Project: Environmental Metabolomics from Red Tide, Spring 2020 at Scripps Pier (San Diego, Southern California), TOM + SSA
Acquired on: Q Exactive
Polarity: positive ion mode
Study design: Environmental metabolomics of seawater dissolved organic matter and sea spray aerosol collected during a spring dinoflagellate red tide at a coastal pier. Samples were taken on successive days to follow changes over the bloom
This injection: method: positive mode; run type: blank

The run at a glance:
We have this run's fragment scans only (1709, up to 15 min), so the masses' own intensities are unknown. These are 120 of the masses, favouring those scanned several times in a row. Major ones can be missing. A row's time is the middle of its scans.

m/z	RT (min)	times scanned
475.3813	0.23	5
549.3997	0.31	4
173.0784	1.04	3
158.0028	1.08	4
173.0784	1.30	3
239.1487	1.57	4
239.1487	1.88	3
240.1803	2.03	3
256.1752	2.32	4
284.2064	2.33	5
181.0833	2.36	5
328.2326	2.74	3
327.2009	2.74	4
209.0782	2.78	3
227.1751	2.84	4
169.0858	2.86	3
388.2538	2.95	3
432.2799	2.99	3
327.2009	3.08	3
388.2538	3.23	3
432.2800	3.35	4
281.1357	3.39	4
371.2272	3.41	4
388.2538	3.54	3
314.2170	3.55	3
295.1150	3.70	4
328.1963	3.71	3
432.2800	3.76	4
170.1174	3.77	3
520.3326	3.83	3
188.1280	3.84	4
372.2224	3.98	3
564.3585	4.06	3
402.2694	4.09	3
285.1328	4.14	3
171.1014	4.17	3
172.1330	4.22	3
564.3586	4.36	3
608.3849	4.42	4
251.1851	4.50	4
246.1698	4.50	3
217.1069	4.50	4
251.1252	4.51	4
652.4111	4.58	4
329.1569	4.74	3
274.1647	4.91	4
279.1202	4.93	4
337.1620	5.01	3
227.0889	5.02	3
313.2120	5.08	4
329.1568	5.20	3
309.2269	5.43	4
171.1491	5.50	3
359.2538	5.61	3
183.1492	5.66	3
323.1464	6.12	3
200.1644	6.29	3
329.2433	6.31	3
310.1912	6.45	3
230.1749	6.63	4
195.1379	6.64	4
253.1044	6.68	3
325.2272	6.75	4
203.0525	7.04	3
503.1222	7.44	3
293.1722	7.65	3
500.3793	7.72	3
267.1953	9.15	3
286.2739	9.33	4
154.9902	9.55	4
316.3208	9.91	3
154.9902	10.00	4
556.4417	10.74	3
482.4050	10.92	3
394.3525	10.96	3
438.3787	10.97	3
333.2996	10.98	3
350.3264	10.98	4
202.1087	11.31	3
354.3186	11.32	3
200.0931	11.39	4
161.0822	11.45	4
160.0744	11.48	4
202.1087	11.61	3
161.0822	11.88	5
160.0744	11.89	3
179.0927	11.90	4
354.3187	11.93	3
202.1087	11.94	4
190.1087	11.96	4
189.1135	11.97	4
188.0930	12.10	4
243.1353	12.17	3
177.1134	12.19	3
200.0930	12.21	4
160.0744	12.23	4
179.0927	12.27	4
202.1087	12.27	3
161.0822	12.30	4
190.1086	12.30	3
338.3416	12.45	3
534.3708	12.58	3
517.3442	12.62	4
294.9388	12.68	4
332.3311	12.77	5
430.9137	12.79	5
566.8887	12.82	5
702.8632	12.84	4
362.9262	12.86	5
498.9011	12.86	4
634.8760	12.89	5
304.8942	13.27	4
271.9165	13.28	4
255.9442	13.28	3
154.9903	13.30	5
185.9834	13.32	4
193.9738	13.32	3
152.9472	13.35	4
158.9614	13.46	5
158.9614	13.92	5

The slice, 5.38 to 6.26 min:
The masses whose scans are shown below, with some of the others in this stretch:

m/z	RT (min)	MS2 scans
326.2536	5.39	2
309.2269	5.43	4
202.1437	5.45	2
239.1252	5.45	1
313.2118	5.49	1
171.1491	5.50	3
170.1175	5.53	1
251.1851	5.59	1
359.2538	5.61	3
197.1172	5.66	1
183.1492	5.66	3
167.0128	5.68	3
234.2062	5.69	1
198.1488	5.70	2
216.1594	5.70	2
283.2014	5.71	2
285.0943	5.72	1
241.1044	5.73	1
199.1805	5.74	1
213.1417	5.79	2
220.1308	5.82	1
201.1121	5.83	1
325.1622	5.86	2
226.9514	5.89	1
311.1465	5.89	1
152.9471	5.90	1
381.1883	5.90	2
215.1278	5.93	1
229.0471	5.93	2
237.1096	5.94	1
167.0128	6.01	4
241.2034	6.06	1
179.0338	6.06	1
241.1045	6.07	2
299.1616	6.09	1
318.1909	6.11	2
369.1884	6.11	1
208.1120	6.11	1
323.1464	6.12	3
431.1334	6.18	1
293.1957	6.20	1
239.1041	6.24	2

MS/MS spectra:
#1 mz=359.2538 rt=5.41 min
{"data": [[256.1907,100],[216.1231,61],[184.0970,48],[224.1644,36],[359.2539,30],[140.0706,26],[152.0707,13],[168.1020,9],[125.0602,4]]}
Fragments with one fitting formula: 152.0707 C8H10NO2+, 140.0706 C7H10NO2+. No confident formula. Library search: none.

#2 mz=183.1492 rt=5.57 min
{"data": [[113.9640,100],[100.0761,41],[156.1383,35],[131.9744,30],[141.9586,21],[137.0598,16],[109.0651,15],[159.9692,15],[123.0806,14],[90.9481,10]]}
C10H19N2O+; most likely C10H18N2O as [M+H]+. No structure assigned. Much of the strong signal is not assigned to this ion.

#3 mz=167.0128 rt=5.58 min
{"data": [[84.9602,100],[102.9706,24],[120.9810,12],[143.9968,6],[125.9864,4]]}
Reads as inorganic or metal-containing ion.

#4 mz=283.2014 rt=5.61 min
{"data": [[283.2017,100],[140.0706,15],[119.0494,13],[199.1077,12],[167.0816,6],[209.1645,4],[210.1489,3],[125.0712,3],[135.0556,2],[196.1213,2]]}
Fragments with one fitting formula: 167.0816 C8H11N2O2+, 140.0706 C7H10NO2+, 125.0712 C6H9N2O+. No confident formula. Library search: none.

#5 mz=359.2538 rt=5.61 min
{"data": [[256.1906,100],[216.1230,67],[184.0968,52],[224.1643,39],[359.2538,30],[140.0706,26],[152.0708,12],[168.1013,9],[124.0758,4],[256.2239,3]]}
Fragments with one fitting formula: 152.0708 C8H10NO2+, 140.0706 C7H10NO2+. No confident formula. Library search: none.

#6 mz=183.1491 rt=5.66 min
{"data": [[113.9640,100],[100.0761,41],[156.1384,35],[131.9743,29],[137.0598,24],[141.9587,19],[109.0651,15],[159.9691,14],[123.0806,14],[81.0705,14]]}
C10H19N2O+; most likely C10H18N2O as [M+H]+. No structure assigned. Much of the strong signal is not assigned to this ion.

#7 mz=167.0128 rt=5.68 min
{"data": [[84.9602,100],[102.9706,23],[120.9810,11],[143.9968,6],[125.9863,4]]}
Reads as inorganic or metal-containing ion.

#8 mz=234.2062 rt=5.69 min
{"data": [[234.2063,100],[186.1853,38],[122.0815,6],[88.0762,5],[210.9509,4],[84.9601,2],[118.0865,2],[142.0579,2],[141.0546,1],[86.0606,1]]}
[M+H]+ of C12H27NO3; best candidate, uncertain: N,N-bis(2-hydroxyethyl)octan-1-amine oxide, CCCCCCCC[N+]([O-])(CCO)CCO.
Possible structures for C12H27NO3 [M+H]+ (probability): N,N-bis(2-hydroxyethyl)octan-1-amine oxide, CCCCCCCC[N+]([O-])(CCO)CCO: 0.52; CCCCC(CC)C[N+]([O-])(CCO)CCO (in silico): 0.04; something else: 0.44
Peak assignments: 88.0762 = C4H10NO+; 118.0865 = C5H12NO2+; 122.0815 = C4H12NO3+; 186.1853 = C11H24NO+ (CH4O2 lost); 234.2063 = precursor

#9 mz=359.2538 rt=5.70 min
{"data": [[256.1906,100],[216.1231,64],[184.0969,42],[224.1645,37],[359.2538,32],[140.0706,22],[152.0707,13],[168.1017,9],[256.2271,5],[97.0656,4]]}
Fragments with one fitting formula: 152.0707 C8H10NO2+, 140.0706 C7H10NO2+. No confident formula. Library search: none.

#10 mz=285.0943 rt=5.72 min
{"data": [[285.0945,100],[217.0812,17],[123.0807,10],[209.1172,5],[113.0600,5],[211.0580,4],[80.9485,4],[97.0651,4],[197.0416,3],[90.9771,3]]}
Fragments with one fitting formula: 123.0807 C8H11O+, 113.0600 C6H9O2+, 97.0651 C6H9O+. No confident formula. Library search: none.

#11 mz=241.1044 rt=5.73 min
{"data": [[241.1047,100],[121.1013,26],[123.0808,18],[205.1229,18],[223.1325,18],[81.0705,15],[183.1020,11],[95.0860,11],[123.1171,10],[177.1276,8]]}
Best ion formula, uncertain: C10H18NaO5+.
Peak assignments: 81.0705 = C6H9+; 95.0860 = C7H11+; 121.1013 = C9H13+; 123.0808 = C8H11O+; 123.1171 = C9H15+; 183.1020 = C10H15O3+; 241.1047 = precursor

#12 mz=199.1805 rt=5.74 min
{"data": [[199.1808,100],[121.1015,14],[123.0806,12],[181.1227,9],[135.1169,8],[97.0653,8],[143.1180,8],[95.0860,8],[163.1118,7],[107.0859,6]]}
Best ion formula, uncertain: C11H23N2O+.
Peak assignments: 95.0860 = C7H11+; 97.0653 = C6H9O+; 107.0859 = C8H11+; 121.1015 = C9H13+; 135.1169 = C10H15+; 143.1180 = C7H15N2O+ (C4H8 lost); 199.1808 = precursor

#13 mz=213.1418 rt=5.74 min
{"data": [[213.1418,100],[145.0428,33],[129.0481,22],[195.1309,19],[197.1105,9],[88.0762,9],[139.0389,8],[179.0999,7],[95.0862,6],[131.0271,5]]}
Precursor loses H2O to 195.1309. Fragments with one fitting formula: 95.0862 C7H11+. No confident formula. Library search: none.

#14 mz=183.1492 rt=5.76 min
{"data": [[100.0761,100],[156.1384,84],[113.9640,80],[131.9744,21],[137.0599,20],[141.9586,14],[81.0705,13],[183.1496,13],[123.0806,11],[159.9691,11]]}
C10H19N2O+; most likely C10H18N2O as [M+H]+. No structure assigned.
Peak assignments: 81.0705 = C6H9+; 100.0761 = C5H10NO+ (C5H9N lost); 123.0806 = C8H11O+ (C2H8N2 lost); 156.1384 = C9H18NO+ (HCN lost); 183.1496 = precursor

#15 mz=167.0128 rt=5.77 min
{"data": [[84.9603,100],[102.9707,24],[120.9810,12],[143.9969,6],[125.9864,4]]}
Reads as inorganic or metal-containing ion.

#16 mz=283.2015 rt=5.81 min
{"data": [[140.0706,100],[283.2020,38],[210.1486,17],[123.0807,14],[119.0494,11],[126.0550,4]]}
C15H27N2O3+; most likely C15H26N2O3 as [M+H]+. No structure assigned.
Peak assignments: 119.0494 = C8H7O+; 123.0807 = C8H11O+; 126.0550 = C6H8NO2+; 140.0706 = C7H10NO2+; 210.1486 = C12H20NO2+ (C3H7NO lost); 283.2020 = precursor

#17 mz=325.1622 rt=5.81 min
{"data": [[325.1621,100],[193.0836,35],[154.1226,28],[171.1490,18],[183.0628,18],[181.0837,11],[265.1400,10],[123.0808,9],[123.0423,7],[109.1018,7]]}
Best ion formula, uncertain: C15H26NaO6+. This scan alone may not settle the call.
Peak assignments: 109.1018 = C8H13+; 123.0423 = C5H8NaO2+; 123.0808 = C8H11O+; 181.0837 = C8H14NaO3+; 183.0628 = C7H12NaO4+; 193.0836 = C9H14NaO3+; 325.1621 = precursor

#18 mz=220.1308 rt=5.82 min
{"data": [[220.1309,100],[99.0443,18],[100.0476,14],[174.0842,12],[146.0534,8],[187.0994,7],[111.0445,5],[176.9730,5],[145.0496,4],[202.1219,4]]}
Composition C11H19NNaO2+; not identified further. This ion alone may not settle the call.

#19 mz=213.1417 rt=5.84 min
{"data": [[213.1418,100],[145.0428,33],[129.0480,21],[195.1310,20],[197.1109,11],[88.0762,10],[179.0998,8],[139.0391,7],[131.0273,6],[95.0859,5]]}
Precursor loses H2O to 195.1310. Fragments with one fitting formula: 95.0859 C7H11+. No confident formula. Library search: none.

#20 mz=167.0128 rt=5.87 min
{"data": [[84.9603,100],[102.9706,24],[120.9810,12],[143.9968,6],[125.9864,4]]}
Reads as inorganic or metal-containing ion.

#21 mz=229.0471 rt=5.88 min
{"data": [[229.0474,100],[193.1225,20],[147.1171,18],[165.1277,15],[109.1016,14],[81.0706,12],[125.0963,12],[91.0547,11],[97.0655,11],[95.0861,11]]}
Fragments with one fitting formula: 91.0547 C7H7+. Commonly read as 91.0547 (benzyl or tropylium), though other structures fit. No confident formula. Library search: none.

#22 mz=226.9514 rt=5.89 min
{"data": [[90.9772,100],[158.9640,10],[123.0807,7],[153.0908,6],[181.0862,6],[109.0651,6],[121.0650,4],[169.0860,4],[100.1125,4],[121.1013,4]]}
No confident formula. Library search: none.

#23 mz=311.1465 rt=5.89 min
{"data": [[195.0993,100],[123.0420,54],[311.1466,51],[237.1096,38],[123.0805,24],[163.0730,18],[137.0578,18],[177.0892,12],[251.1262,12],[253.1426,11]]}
Best ion formula, uncertain: C14H24NaO6+.
Peak assignments: 123.0420 = C5H8NaO2+; 123.0805 = C8H11O+; 137.0578 = C6H10NaO2+; 163.0730 = C8H12NaO2+; 177.0892 = C9H14NaO2+; 195.0993 = C9H16NaO3+; 237.1096 = C11H18NaO4+ (C3H6O2 lost); 251.1262 = C12H20NaO4+ (C2H4O2 lost); 253.1426 = C12H22NaO4+ (C2H2O2 lost); 311.1466 = precursor

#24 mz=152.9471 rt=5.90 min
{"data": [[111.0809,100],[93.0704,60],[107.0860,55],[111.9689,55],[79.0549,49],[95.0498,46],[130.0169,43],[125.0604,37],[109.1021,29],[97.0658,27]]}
No confident formula. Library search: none.

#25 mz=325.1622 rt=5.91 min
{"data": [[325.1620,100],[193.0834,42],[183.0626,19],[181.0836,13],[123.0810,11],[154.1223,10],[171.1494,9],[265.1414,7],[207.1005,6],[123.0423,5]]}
Best ion formula, uncertain: C15H26NaO6+.
Peak assignments: 123.0423 = C5H8NaO2+; 123.0810 = C8H11O+; 181.0836 = C8H14NaO3+; 183.0626 = C7H12NaO4+; 193.0834 = C9H14NaO3+; 207.1005 = C10H16NaO3+; 265.1414 = C13H22NaO4+ (C2H4O2 lost); 325.1620 = precursor

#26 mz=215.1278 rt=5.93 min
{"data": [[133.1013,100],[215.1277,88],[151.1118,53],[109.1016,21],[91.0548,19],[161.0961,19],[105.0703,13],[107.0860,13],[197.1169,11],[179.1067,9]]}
Tentatively the lipid FA 11:2;O2 (C11H18O4, [M+H]+).
Peak assignments: 91.0548 = C7H7+; 105.0703 = C8H9+; 107.0860 = C8H11+; 109.1016 = C8H13+; 133.1013 = C10H13+; 151.1118 = C10H15O+ (CH2O2 + H2O lost); 161.0961 = C11H13O+ (3 H2O lost); 179.1067 = C11H15O2+ (2 H2O lost); 215.1277 = precursor

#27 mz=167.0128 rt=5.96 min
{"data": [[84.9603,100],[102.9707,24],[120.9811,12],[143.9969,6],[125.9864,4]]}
Reads as inorganic or metal-containing ion.

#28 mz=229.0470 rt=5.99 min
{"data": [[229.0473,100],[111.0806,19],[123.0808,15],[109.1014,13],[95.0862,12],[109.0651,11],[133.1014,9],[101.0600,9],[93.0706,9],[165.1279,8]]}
Fragments with one fitting formula: 109.0651 C7H9O+, 101.0600 C5H9O2+, 93.0706 C7H9+. No confident formula. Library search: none.

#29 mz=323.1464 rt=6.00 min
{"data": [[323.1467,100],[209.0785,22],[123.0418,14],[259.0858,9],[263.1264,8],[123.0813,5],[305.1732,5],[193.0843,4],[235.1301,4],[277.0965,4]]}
C15H24NaO6+; most likely C15H24O6 as [M+Na]+. No structure assigned.
Peak assignments: 123.0418 = C5H8NaO2+; 123.0813 = C8H11O+; 193.0843 = C9H14NaO3+; 209.0785 = C9H14NaO4+; 263.1264 = C13H20NaO4+ (C2H4O2 lost); 323.1467 = precursor

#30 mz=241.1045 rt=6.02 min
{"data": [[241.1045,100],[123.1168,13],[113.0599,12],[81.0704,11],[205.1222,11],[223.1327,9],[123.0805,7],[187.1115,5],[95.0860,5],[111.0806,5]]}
Fragments with one fitting formula: 113.0599 C6H9O2+, 111.0806 C7H11O+, 95.0860 C7H11+, 81.0704 C6H9+. No confident formula. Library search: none.

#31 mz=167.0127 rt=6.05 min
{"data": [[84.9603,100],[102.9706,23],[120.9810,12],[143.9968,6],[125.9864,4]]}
Reads as inorganic or metal-containing ion.

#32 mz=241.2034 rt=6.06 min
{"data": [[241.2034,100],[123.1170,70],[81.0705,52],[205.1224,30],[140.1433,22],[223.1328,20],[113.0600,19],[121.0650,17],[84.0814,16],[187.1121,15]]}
Fragments with one fitting formula: 84.0814 C5H10N+. Commonly read as 84.0814 (lysine or pipecolate immonium), though other structures fit. No confident formula. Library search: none.

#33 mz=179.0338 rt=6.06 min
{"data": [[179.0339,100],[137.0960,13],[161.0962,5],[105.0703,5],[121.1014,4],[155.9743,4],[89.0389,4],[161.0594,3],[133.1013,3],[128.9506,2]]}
Composition C9H7O4+; not identified further.

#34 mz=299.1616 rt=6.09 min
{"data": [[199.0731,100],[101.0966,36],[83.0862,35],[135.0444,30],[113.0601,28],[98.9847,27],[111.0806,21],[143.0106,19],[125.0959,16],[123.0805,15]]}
[M+H]+ of C12H27O6P; probably Bis(2-butoxyethyl) hydrogen phosphate, CCCCOCCOP(=O)(O)OCCOCCCC or a near isomer.
Possible structures for C12H27O6P [M+H]+ (probability): Bis(2-butoxyethyl) hydrogen phosphate, CCCCOCCOP(=O)(O)OCCOCCCC: 0.43; bis(1-butoxyethyl) hydrogen phosphate, CCCCOC(C)OP(=O)(O)OC(C)OCCCC: 0.06; bis(2-butan-2-yloxyethyl) hydrogen phosphate, CCC(C)OCCOP(=O)(O)OCCOC(C)CC: 0.05; something else: 0.46
Peak assignments: 83.0862 = C6H11+; 98.9847 = H4O4P+; 101.0966 = C6H13O+; 111.0806 = C7H11O+; 113.0601 = C6H9O2+; 123.0805 = C8H11O+; 125.0959 = C8H13O+; 135.0444 = C8H7O2+; 143.0106 = C2H8O5P+; 199.0731 = C6H16O5P+

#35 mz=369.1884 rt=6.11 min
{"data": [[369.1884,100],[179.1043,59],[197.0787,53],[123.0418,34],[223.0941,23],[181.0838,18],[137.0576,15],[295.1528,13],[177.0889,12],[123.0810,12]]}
C17H30NaO7+; most likely C17H30O7 as [M+Na]+. No structure assigned.
Peak assignments: 123.0418 = C5H8NaO2+; 123.0810 = C8H11O+; 137.0576 = C6H10NaO2+; 177.0889 = C9H14NaO2+; 179.1043 = C9H16NaO2+; 181.0838 = C8H14NaO3+; 197.0787 = C8H14NaO4+; 223.0941 = C10H16NaO4+; 295.1528 = C14H24NaO5+ (C3H6O2 lost); 369.1884 = precursor

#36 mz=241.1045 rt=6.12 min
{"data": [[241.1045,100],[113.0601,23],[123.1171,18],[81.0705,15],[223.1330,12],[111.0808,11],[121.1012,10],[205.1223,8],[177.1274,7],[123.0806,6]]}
Fragments with one fitting formula: 113.0601 C6H9O2+, 111.0808 C7H11O+, 81.0705 C6H9+. No confident formula. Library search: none.

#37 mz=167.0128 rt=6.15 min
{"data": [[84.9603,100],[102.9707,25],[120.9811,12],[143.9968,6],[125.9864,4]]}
Reads as inorganic or metal-containing ion.

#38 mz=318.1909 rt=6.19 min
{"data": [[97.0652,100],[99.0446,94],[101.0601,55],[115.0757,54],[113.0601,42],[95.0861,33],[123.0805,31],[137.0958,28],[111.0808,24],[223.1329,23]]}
Appears at about the same time as scan 29, and together they fit one molecule, C15H24O6, as [M+Na]+ there and [M+NH4]+ here. The ion is then C15H28NO6+.
Possible structures for C15H24O6 [M+NH4]+ (probability): CC=COC1C(C2COC(C)(C)O2)OC2OC(C)(C)OC21: 0.11; something else: 0.89
Peak assignments: 95.0861 = C7H11+; 97.0652 = C6H9O+; 99.0446 = C5H7O2+; 101.0601 = C5H9O2+; 111.0808 = C7H11O+; 113.0601 = C6H9O2+; 115.0757 = C6H11O2+; 123.0805 = C8H11O+; 137.0958 = C9H13O+; 223.1329 = C13H19O3+

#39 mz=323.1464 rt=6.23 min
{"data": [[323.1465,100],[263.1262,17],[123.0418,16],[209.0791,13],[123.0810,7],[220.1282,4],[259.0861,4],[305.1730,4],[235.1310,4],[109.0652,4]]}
C15H24NaO6+; most likely C15H24O6 as [M+Na]+. No structure assigned.
Peak assignments: 109.0652 = C7H9O+; 123.0418 = C5H8NaO2+; 123.0810 = C8H11O+; 209.0791 = C9H14NaO4+; 235.1310 = C12H20NaO3+ (C3H4O3 lost); 263.1262 = C13H20NaO4+ (C2H4O2 lost); 323.1465 = precursor

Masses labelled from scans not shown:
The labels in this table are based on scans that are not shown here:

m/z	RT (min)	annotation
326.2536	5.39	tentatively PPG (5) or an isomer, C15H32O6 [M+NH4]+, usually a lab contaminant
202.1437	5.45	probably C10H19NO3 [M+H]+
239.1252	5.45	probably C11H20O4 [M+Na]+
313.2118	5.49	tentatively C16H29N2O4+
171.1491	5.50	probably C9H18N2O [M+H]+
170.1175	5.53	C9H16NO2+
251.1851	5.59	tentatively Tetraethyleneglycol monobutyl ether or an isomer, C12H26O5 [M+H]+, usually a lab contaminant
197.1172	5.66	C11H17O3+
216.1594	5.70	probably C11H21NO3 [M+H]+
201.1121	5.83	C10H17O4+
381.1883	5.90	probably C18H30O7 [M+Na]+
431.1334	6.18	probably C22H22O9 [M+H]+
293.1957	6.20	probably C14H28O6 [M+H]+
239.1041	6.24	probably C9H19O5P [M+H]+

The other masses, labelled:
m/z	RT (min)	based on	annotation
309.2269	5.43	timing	probably [M+H]+ of the molecule that gives 326.2536 (tentatively PPG (5) or an isomer), usually a lab contaminant
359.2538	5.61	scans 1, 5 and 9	no label
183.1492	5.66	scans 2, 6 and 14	probably C10H18N2O [M+H]+ (the spectrum may be mixed)
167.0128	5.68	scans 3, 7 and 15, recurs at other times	probably an inorganic or metal-containing ion (perhaps background, or a peak's tail)
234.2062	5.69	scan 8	tentatively N,N-bis(2-hydroxyethyl)octan-1-amine oxide, C12H27NO3 [M+H]+, usually a lab contaminant
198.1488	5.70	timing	probably [M+H-H2O]+ of the molecule that gives 216.1594 (C11H21NO3)
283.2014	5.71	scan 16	probably C15H26N2O3 [M+H]+
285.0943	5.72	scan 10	no label
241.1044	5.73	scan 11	tentatively C10H18NaO5+
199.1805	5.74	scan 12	tentatively C11H23N2O+
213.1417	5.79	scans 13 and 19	no label
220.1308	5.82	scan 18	probably C11H19NNaO2+
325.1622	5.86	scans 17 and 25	tentatively C15H26NaO6+
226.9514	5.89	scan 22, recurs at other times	no label (perhaps background, or a peak's tail)
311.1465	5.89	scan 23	tentatively C14H24NaO6+
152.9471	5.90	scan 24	no label
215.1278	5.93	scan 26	tentatively FA 11:2;O2, C11H18O4 [M+H]+
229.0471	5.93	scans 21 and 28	no label
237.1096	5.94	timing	probably [M+Na]+ of the molecule that gives 215.1278 (tentatively FA 11:2;O2)
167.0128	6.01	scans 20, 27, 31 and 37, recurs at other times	probably an inorganic or metal-containing ion (perhaps background, or a peak's tail)
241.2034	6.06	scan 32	no label
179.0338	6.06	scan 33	probably C9H7O4+
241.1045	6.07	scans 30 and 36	no label
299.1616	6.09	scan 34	likely Bis(2-butoxyethyl) hydrogen phosphate or an isomer, C12H27O6P [M+H]+, usually a lab contaminant
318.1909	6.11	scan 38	probably C15H24O6 [M+NH4]+
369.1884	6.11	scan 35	probably C17H30O7 [M+Na]+
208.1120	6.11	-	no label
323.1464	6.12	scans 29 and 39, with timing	probably [M+Na]+ of the molecule that gives 318.1909 (C15H24O6)

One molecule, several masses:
- At 5.39 min, 2 masses probably come from one molecule, tentatively PPG (5) or an isomer (C15H32O6), usually a lab contaminant: 326.2536 [M+NH4]+ and 309.2269 [M+H]+.
- At 5.70 min, 2 masses probably come from one molecule, C11H21NO3: 216.1594 [M+H]+ and 198.1488 [M+H-H2O]+.
- At 5.93 min, 2 masses probably come from one molecule, tentatively FA 11:2;O2 (C11H18O4): 215.1278 [M+H]+ and 237.1096 [M+Na]+.
- At 6.11 min, 2 masses probably come from one molecule, C15H24O6: 318.1909 [M+NH4]+ and 323.1464 [M+Na]+.